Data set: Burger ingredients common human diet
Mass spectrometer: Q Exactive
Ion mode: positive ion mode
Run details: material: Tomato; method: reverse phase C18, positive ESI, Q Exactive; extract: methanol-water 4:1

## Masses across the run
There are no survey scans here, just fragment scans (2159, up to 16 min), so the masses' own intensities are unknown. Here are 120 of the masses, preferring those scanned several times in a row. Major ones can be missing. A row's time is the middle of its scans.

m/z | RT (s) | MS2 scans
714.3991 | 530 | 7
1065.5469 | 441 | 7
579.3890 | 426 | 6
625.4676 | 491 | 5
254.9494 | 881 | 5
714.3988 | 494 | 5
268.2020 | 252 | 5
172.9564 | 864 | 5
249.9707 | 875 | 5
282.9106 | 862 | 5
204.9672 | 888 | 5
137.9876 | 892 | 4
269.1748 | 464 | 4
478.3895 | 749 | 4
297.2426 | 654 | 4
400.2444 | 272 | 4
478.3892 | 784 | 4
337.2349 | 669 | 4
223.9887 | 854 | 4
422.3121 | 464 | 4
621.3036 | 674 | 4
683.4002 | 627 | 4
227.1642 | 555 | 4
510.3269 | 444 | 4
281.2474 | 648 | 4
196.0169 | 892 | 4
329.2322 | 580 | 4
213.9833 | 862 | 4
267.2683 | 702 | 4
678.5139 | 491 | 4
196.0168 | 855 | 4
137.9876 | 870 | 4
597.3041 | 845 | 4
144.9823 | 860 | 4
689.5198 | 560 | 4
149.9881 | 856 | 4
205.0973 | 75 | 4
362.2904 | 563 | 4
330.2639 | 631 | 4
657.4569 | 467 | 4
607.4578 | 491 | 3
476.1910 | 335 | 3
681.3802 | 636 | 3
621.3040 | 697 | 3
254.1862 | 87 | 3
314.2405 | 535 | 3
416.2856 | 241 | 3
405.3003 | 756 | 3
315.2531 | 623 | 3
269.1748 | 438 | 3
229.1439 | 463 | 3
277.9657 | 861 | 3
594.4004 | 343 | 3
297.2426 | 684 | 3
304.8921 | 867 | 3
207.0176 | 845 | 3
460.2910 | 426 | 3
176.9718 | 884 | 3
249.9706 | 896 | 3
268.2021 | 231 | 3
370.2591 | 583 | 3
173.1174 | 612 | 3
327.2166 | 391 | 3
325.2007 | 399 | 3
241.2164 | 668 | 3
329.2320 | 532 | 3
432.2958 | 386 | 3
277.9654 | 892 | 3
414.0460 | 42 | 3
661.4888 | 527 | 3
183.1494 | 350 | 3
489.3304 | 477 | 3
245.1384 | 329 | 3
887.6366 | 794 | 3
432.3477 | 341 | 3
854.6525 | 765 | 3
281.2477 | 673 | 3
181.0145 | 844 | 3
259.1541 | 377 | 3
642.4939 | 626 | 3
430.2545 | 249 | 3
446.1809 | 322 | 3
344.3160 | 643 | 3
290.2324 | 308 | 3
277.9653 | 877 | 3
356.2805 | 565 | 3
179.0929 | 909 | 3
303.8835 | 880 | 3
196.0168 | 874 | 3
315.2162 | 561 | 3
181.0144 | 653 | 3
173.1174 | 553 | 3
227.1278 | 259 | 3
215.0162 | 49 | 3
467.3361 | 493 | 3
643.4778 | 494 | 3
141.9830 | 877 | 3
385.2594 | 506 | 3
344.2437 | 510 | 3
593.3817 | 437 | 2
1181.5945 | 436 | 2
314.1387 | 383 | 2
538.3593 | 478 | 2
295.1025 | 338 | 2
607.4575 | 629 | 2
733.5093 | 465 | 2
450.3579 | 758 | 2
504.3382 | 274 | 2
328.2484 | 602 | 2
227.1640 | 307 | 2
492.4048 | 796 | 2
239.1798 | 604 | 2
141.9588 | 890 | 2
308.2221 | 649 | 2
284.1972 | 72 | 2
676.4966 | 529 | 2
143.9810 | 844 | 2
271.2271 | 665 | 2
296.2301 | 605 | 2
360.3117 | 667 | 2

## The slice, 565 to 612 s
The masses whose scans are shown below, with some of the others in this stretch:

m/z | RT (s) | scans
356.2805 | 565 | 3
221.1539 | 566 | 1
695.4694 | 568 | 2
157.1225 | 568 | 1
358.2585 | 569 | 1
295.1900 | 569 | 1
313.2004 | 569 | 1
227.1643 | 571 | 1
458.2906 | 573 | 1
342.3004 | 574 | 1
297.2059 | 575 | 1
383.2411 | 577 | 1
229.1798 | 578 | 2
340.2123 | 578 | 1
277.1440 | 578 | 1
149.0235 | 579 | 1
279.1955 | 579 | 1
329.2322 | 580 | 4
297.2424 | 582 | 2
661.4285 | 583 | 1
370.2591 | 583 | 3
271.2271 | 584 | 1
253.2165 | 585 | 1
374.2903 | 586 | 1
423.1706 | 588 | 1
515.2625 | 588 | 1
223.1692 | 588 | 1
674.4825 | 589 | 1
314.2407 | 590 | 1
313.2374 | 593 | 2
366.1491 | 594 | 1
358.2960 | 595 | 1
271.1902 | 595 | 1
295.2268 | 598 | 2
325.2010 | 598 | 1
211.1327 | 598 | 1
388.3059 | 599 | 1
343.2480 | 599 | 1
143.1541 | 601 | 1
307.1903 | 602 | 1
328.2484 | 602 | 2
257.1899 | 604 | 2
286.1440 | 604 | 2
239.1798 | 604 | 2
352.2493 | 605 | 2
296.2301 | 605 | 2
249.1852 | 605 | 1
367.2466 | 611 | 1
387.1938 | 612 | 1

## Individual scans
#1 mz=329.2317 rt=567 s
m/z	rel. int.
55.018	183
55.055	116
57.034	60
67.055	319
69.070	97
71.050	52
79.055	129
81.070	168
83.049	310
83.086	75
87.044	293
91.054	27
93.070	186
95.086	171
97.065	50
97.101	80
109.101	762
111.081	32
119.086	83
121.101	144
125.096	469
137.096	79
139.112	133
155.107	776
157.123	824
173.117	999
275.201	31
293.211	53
Ion C18H33O5+, likely [M+H]+ of C18H32O5; structure open.
Peak assignments: 55.018 C3H3O+ | 55.055 C4H7+ | 57.034 C3H5O+ | 67.055 C5H7+ | 69.070 C5H9+ | 71.050 C4H7O+ | 79.055 C6H7+ | 81.070 C6H9+ | 83.049 C5H7O+ | 83.086 C6H11+ | 87.044 C4H7O2+ | 93.070 C7H9+ | 95.086 C7H11+ | 97.065 C6H9O+ | 97.101 C7H13+ | 109.101 C8H13+ | 119.086 C9H11+ | 125.096 C8H13O+ | 137.096 C9H13O+ | 139.112 C9H15O+ | 155.107 C9H15O2+ | 157.123 C9H17O2+ | 173.117 C9H17O3+ | 293.211 C18H29O3+ loss of 2 H2O

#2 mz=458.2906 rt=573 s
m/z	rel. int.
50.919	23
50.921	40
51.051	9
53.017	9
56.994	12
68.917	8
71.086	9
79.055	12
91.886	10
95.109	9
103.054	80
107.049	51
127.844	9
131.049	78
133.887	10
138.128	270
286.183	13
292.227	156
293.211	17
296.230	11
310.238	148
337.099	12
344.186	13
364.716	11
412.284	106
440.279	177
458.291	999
The ion is C27H40NO5+.
Peak assignments: 79.055 C6H7+ | 103.054 C8H7+ | 107.049 C7H7O+ | 131.049 C9H7O+ | 138.128 C9H16N+ | 292.227 C18H30NO2+ | 293.211 C18H29O3+ | 310.238 C18H32NO3+ | 344.186 C20H26NO4+ | 412.284 C26H38NO3+ loss of CH2O2 | 440.279 C27H38NO4+ loss of H2O | 458.291 C27H40NO5+ (precursor)

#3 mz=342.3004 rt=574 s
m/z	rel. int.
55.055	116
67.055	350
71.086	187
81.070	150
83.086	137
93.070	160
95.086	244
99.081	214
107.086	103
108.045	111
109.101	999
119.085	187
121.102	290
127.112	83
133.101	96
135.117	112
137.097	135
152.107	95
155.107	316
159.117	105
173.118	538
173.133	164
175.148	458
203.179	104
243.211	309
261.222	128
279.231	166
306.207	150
Tentative composition C20H40NO3+.
Peak assignments: 55.055 C4H7+ | 67.055 C5H7+ | 71.086 C5H11+ | 81.070 C6H9+ | 83.086 C6H11+ | 93.070 C7H9+ | 95.086 C7H11+ | 99.081 C6H11O+ | 107.086 C8H11+ | 109.101 C8H13+ | 119.085 C9H11+ | 127.112 C8H15O+ | 135.117 C10H15+ | 137.097 C9H13O+ | 152.107 C9H14NO+ | 155.107 C9H15O2+ | 159.117 C12H15+ | 173.118 C9H17O3+ | 173.133 C13H17+ | 175.148 C13H19+ | 243.211 C18H27+ | 261.222 C18H29O+

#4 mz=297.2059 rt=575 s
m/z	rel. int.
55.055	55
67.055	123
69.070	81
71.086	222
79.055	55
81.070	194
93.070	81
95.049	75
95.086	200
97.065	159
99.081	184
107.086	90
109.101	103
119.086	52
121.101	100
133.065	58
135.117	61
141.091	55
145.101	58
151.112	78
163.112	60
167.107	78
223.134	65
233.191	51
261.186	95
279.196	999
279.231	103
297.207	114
The ion is C17H29O4+.
Peak assignments: 55.055 C4H7+ | 67.055 C5H7+ | 69.070 C5H9+ | 71.086 C5H11+ | 79.055 C6H7+ | 81.070 C6H9+ | 93.070 C7H9+ | 95.049 C6H7O+ | 95.086 C7H11+ | 97.065 C6H9O+ | 99.081 C6H11O+ | 107.086 C8H11+ | 109.101 C8H13+ | 119.086 C9H11+ | 133.065 C9H9O+ | 135.117 C10H15+ | 141.091 C8H13O2+ | 145.101 C11H13+ | 151.112 C10H15O+ | 163.112 C11H15O+ | 167.107 C10H15O2+ | 223.134 C13H19O3+ loss of C4H10O | 233.191 C16H25O+ loss of CH2O2 + H2O | 279.196 C17H27O3+ loss of H2O | 297.207 C17H29O4+ (precursor)

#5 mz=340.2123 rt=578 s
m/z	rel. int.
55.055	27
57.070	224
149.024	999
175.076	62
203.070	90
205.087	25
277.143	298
Ion C18H30NO5+, likely [M+NH4]+ of C18H26O5; structure open. Class: Benzene and substituted derivatives.
Peak assignments: 57.070 C4H9+ | 149.024 C8H5O3+ | 175.076 C11H11O2+ | 277.143 C16H21O4+

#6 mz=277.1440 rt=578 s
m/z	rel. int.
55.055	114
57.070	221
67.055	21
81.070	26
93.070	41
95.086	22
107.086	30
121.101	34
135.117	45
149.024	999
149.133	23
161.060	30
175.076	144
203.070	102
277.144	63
Ion C16H21O4+, likely [M+H]+ of C16H20O4; structure open. Class: Benzene and substituted derivatives.
Peak assignments: 55.055 C4H7+ | 57.070 C4H9+ | 93.070 C7H9+ | 135.117 C10H15+ | 149.024 C8H5O3+ | 175.076 C11H11O2+ | 203.070 C12H11O3+ loss of C4H10O | 277.144 C16H21O4+ (precursor)

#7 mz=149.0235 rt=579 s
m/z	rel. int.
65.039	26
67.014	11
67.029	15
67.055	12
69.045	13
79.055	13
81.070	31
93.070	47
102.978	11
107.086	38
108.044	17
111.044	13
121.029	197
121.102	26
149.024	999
The ion is C8H5O3+.
Peak assignments: 65.039 C5H5+ loss of C3O3 | 121.029 C7H5O2+ loss of CO | 149.024 C8H5O3+ (precursor)

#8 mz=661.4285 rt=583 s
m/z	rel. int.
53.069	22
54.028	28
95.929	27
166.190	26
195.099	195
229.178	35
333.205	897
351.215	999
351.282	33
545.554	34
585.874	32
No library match. Formula candidates: C36H62NaO9+ 0.38.

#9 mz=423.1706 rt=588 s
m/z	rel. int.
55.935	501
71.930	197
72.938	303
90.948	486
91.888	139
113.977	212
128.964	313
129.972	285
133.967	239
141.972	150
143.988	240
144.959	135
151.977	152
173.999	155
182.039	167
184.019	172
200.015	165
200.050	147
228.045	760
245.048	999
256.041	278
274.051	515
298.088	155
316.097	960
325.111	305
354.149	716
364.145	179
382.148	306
Probably not a sample metabolite as such: iron adduct ion, FeC17H36N2O4Cl+.

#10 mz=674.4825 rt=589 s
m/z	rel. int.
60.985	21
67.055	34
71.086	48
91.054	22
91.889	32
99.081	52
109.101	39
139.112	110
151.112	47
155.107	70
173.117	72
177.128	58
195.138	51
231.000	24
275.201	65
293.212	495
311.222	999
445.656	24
Tentative composition C36H68NO10+.
Peak assignments: 71.086 C5H11+ | 99.081 C6H11O+ | 139.112 C9H15O+ | 151.112 C10H15O+ | 155.107 C9H15O2+ | 173.117 C9H17O3+ | 177.128 C12H17O+ | 195.138 C12H19O2+ | 275.201 C18H27O2+ | 293.212 C18H29O3+ | 311.222 C18H31O4+

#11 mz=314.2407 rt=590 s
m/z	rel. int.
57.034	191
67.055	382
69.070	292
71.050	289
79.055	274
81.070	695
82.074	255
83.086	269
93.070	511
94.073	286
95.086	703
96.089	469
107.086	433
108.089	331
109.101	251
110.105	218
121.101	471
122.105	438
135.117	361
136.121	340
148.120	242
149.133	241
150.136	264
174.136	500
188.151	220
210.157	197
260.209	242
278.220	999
The ion is C18H33O4+. What was isolated is the M+1 isotope of that ion.

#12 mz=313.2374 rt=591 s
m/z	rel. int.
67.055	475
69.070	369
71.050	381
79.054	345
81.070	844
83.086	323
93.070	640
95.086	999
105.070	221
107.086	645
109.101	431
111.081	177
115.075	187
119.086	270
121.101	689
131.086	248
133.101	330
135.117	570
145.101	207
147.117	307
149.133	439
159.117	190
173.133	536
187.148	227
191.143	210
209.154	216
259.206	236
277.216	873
Tentatively the lipid FA 18:1;O3 (C18H34O5, [M+H-H2O]+).
Peak assignments: 67.055 C5H7+ | 69.070 C5H9+ | 71.050 C4H7O+ | 79.054 C6H7+ | 81.070 C6H9+ | 83.086 C6H11+ | 93.070 C7H9+ | 95.086 C7H11+ | 105.070 C8H9+ | 107.086 C8H11+ | 109.101 C8H13+ | 111.081 C7H11O+ | 115.075 C6H11O2+ | 119.086 C9H11+ | 131.086 C10H11+ | 135.117 C10H15+ | 145.101 C11H13+ | 147.117 C11H15+ | 149.133 C11H17+ | 159.117 C12H15+ | 209.154 C13H21O2+ | 259.206 C18H27O+ loss of 3 H2O | 277.216 C18H29O2+ loss of 2 H2O

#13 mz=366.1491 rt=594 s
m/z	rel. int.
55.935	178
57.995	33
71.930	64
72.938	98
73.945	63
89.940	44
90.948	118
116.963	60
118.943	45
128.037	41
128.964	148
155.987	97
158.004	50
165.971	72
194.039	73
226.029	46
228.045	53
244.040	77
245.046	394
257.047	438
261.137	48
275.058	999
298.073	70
Probably not a sample metabolite as such: iron adduct ion, FeC18H30O4+.

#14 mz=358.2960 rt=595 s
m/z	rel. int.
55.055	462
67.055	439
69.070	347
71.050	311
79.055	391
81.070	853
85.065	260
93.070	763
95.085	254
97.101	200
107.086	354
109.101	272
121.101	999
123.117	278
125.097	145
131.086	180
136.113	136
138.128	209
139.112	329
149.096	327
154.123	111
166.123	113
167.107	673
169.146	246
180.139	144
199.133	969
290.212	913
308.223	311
Tentative composition C20H40NO4+. This scan alone may not settle the call.
Peak assignments: 55.055 C4H7+ | 67.055 C5H7+ | 69.070 C5H9+ | 71.050 C4H7O+ | 79.055 C6H7+ | 81.070 C6H9+ | 85.065 C5H9O+ | 93.070 C7H9+ | 95.085 C7H11+ | 97.101 C7H13+ | 107.086 C8H11+ | 109.101 C8H13+ | 123.117 C9H15+ | 125.097 C8H13O+ | 131.086 C10H11+ | 139.112 C9H15O+ | 149.096 C10H13O+ | 154.123 C9H16NO+ | 166.123 C10H16NO+ | 167.107 C10H15O2+ | 180.139 C11H18NO+ | 199.133 C11H19O3+

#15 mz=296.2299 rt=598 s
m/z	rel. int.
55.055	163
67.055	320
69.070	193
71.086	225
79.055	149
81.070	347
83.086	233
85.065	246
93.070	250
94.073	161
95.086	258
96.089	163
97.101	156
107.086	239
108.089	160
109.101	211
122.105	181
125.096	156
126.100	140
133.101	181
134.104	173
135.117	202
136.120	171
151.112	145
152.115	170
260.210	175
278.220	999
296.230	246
The ion is C18H31O3+. What was isolated is the M+1 isotope of that ion.

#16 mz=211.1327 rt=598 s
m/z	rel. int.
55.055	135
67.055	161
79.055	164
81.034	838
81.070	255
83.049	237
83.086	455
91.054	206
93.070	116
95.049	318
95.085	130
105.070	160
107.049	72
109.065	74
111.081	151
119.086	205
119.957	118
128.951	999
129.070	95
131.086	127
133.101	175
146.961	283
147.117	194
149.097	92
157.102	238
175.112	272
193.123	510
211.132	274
Ion C12H19O3+, likely [M+H]+ of C12H18O3; structure open.
Ranked candidates for C12H18O3 [M+H]+: 2-furan-octanoic acid, O=C(O)CCCCCCCc1ccco1 0.38 | other 0.62
Peak assignments: 55.055 C4H7+ | 67.055 C5H7+ | 79.055 C6H7+ | 81.034 C5H5O+ | 81.070 C6H9+ | 83.049 C5H7O+ | 83.086 C6H11+ | 91.054 C7H7+ | 93.070 C7H9+ | 95.049 C6H7O+ | 95.085 C7H11+ | 105.070 C8H9+ | 107.049 C7H7O+ | 109.065 C7H9O+ | 111.081 C7H11O+ | 119.086 C9H11+ loss of C3H8O3 | 129.070 C10H9+ | 131.086 C10H11+ | 147.117 C11H15+ loss of CH2O2 + H2O | 149.097 C10H13O+ loss of C2H6O2 | 157.102 C12H13+ loss of 3 H2O | 175.112 C12H15O+ loss of 2 H2O | 193.123 C12H17O2+ loss of H2O | 211.132 C12H19O3+ (precursor)

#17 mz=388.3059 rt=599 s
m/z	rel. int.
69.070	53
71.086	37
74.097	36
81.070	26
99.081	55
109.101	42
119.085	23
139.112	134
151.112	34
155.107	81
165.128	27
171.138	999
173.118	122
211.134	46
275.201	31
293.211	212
Ion C21H42NO5+, likely [M+NH4]+ of C21H38O5; structure open.
Peak assignments: 69.070 C5H9+ | 99.081 C6H11O+ | 109.101 C8H13+ | 139.112 C9H15O+ | 155.107 C9H15O2+ | 171.138 C10H19O2+ | 173.118 C9H17O3+ | 211.134 C12H19O3+ | 293.211 C18H29O3+

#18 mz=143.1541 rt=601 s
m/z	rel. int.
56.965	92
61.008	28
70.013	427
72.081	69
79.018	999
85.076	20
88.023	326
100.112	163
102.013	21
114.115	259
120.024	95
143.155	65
Tentative composition C8H19N2+. This spectrum alone may not be enough to confirm it. Some main peaks are unassigned, so the spectrum may be mixed.

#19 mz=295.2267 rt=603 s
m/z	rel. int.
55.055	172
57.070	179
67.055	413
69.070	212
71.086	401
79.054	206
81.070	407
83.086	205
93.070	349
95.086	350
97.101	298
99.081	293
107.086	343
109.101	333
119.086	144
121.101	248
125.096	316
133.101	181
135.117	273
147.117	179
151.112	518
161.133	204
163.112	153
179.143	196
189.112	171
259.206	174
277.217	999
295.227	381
Ion C18H31O3+, likely [M+H]+ of C18H30O3; structure open. Class: Fatty Acyls.
Peak assignments: 55.055 C4H7+ | 57.070 C4H9+ | 67.055 C5H7+ | 69.070 C5H9+ | 71.086 C5H11+ | 79.054 C6H7+ | 81.070 C6H9+ | 83.086 C6H11+ | 93.070 C7H9+ | 95.086 C7H11+ | 97.101 C7H13+ | 99.081 C6H11O+ | 107.086 C8H11+ | 109.101 C8H13+ | 119.086 C9H11+ | 125.096 C8H13O+ | 135.117 C10H15+ | 147.117 C11H15+ | 151.112 C10H15O+ | 161.133 C12H17+ | 163.112 C11H15O+ | 179.143 C12H19O+ | 259.206 C18H27O+ loss of 2 H2O | 277.217 C18H29O2+ loss of H2O | 295.227 C18H31O3+ (precursor)

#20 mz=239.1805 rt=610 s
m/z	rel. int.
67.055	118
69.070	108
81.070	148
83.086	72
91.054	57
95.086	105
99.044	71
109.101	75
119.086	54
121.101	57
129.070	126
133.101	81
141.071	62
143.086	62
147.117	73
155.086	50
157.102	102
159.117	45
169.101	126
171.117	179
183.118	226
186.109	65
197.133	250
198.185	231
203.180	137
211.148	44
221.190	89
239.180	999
Tentative composition C18H23+. This scan alone may not settle the call.
Peak assignments: 67.055 C5H7+ | 69.070 C5H9+ | 81.070 C6H9+ | 83.086 C6H11+ | 91.054 C7H7+ | 95.086 C7H11+ | 109.101 C8H13+ | 119.086 C9H11+ | 129.070 C10H9+ | 141.071 C11H9+ loss of C7H14 | 143.086 C11H11+ loss of C7H12 | 147.117 C11H15+ loss of C7H8 | 155.086 C12H11+ loss of C6H12 | 157.102 C12H13+ loss of C6H10 | 159.117 C12H15+ loss of C6H8 | 169.101 C13H13+ loss of C5H10 | 171.117 C13H15+ loss of C5H8 | 183.118 C14H15+ loss of C4H8 | 197.133 C15H17+ loss of C3H6 | 211.148 C16H19+ loss of C2H4 | 239.180 C18H23+ (precursor)

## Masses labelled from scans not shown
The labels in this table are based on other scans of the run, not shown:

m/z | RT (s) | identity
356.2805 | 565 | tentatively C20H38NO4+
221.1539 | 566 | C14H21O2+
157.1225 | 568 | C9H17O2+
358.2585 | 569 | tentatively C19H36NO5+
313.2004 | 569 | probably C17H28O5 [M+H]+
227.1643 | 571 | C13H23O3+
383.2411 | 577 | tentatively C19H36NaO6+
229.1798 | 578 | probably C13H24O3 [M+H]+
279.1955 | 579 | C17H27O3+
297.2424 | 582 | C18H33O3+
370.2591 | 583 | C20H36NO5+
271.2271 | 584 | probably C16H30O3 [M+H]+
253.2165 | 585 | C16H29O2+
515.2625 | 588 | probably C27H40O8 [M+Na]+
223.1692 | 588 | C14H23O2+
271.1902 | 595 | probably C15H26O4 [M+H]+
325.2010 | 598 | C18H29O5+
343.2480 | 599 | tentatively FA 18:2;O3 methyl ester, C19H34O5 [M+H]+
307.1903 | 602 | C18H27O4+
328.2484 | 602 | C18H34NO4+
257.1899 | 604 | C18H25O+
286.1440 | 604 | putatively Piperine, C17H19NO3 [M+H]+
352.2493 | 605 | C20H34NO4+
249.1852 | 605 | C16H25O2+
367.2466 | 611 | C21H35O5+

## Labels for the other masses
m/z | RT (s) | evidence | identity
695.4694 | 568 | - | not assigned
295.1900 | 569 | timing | probably [M+H-H2O]+ of the molecule that gives 313.2004 (C17H28O5)
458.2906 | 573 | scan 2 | C27H40NO5+
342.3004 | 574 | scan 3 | tentatively C20H40NO3+
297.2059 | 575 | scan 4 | C17H29O4+
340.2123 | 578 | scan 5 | probably C18H26O5 [M+NH4]+
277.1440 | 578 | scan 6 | probably C16H20O4 [M+H]+
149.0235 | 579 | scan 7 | C8H5O3+
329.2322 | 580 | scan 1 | probably C18H32O5 [M+H]+
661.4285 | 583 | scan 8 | not assigned
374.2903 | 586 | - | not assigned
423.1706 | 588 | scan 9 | probably an iron adduct ion
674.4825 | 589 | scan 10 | tentatively C36H68NO10+
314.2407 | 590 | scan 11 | perhaps an isotope peak of C18H33O4+
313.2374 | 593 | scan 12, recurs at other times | tentatively FA 18:1;O3, C18H34O5 [M+H-H2O]+ (perhaps background, or a peak's tail)
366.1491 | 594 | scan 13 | probably an iron adduct ion
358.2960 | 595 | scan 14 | tentatively C20H40NO4+
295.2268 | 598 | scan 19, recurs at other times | probably C18H30O3 [M+H]+ (perhaps background, or a peak's tail)
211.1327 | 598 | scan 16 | probably C12H18O3 [M+H]+
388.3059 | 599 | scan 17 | probably C21H38O5 [M+NH4]+
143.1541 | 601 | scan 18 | tentatively C8H19N2+ (the spectrum may be mixed)
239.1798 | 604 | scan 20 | tentatively C18H23+
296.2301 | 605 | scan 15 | perhaps an isotope peak of C18H31O3+
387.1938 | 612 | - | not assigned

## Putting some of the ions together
- At 569 s, 2 masses probably come from one molecule, C17H28O5: 313.2004 [M+H]+ and 295.1900 [M+H-H2O]+.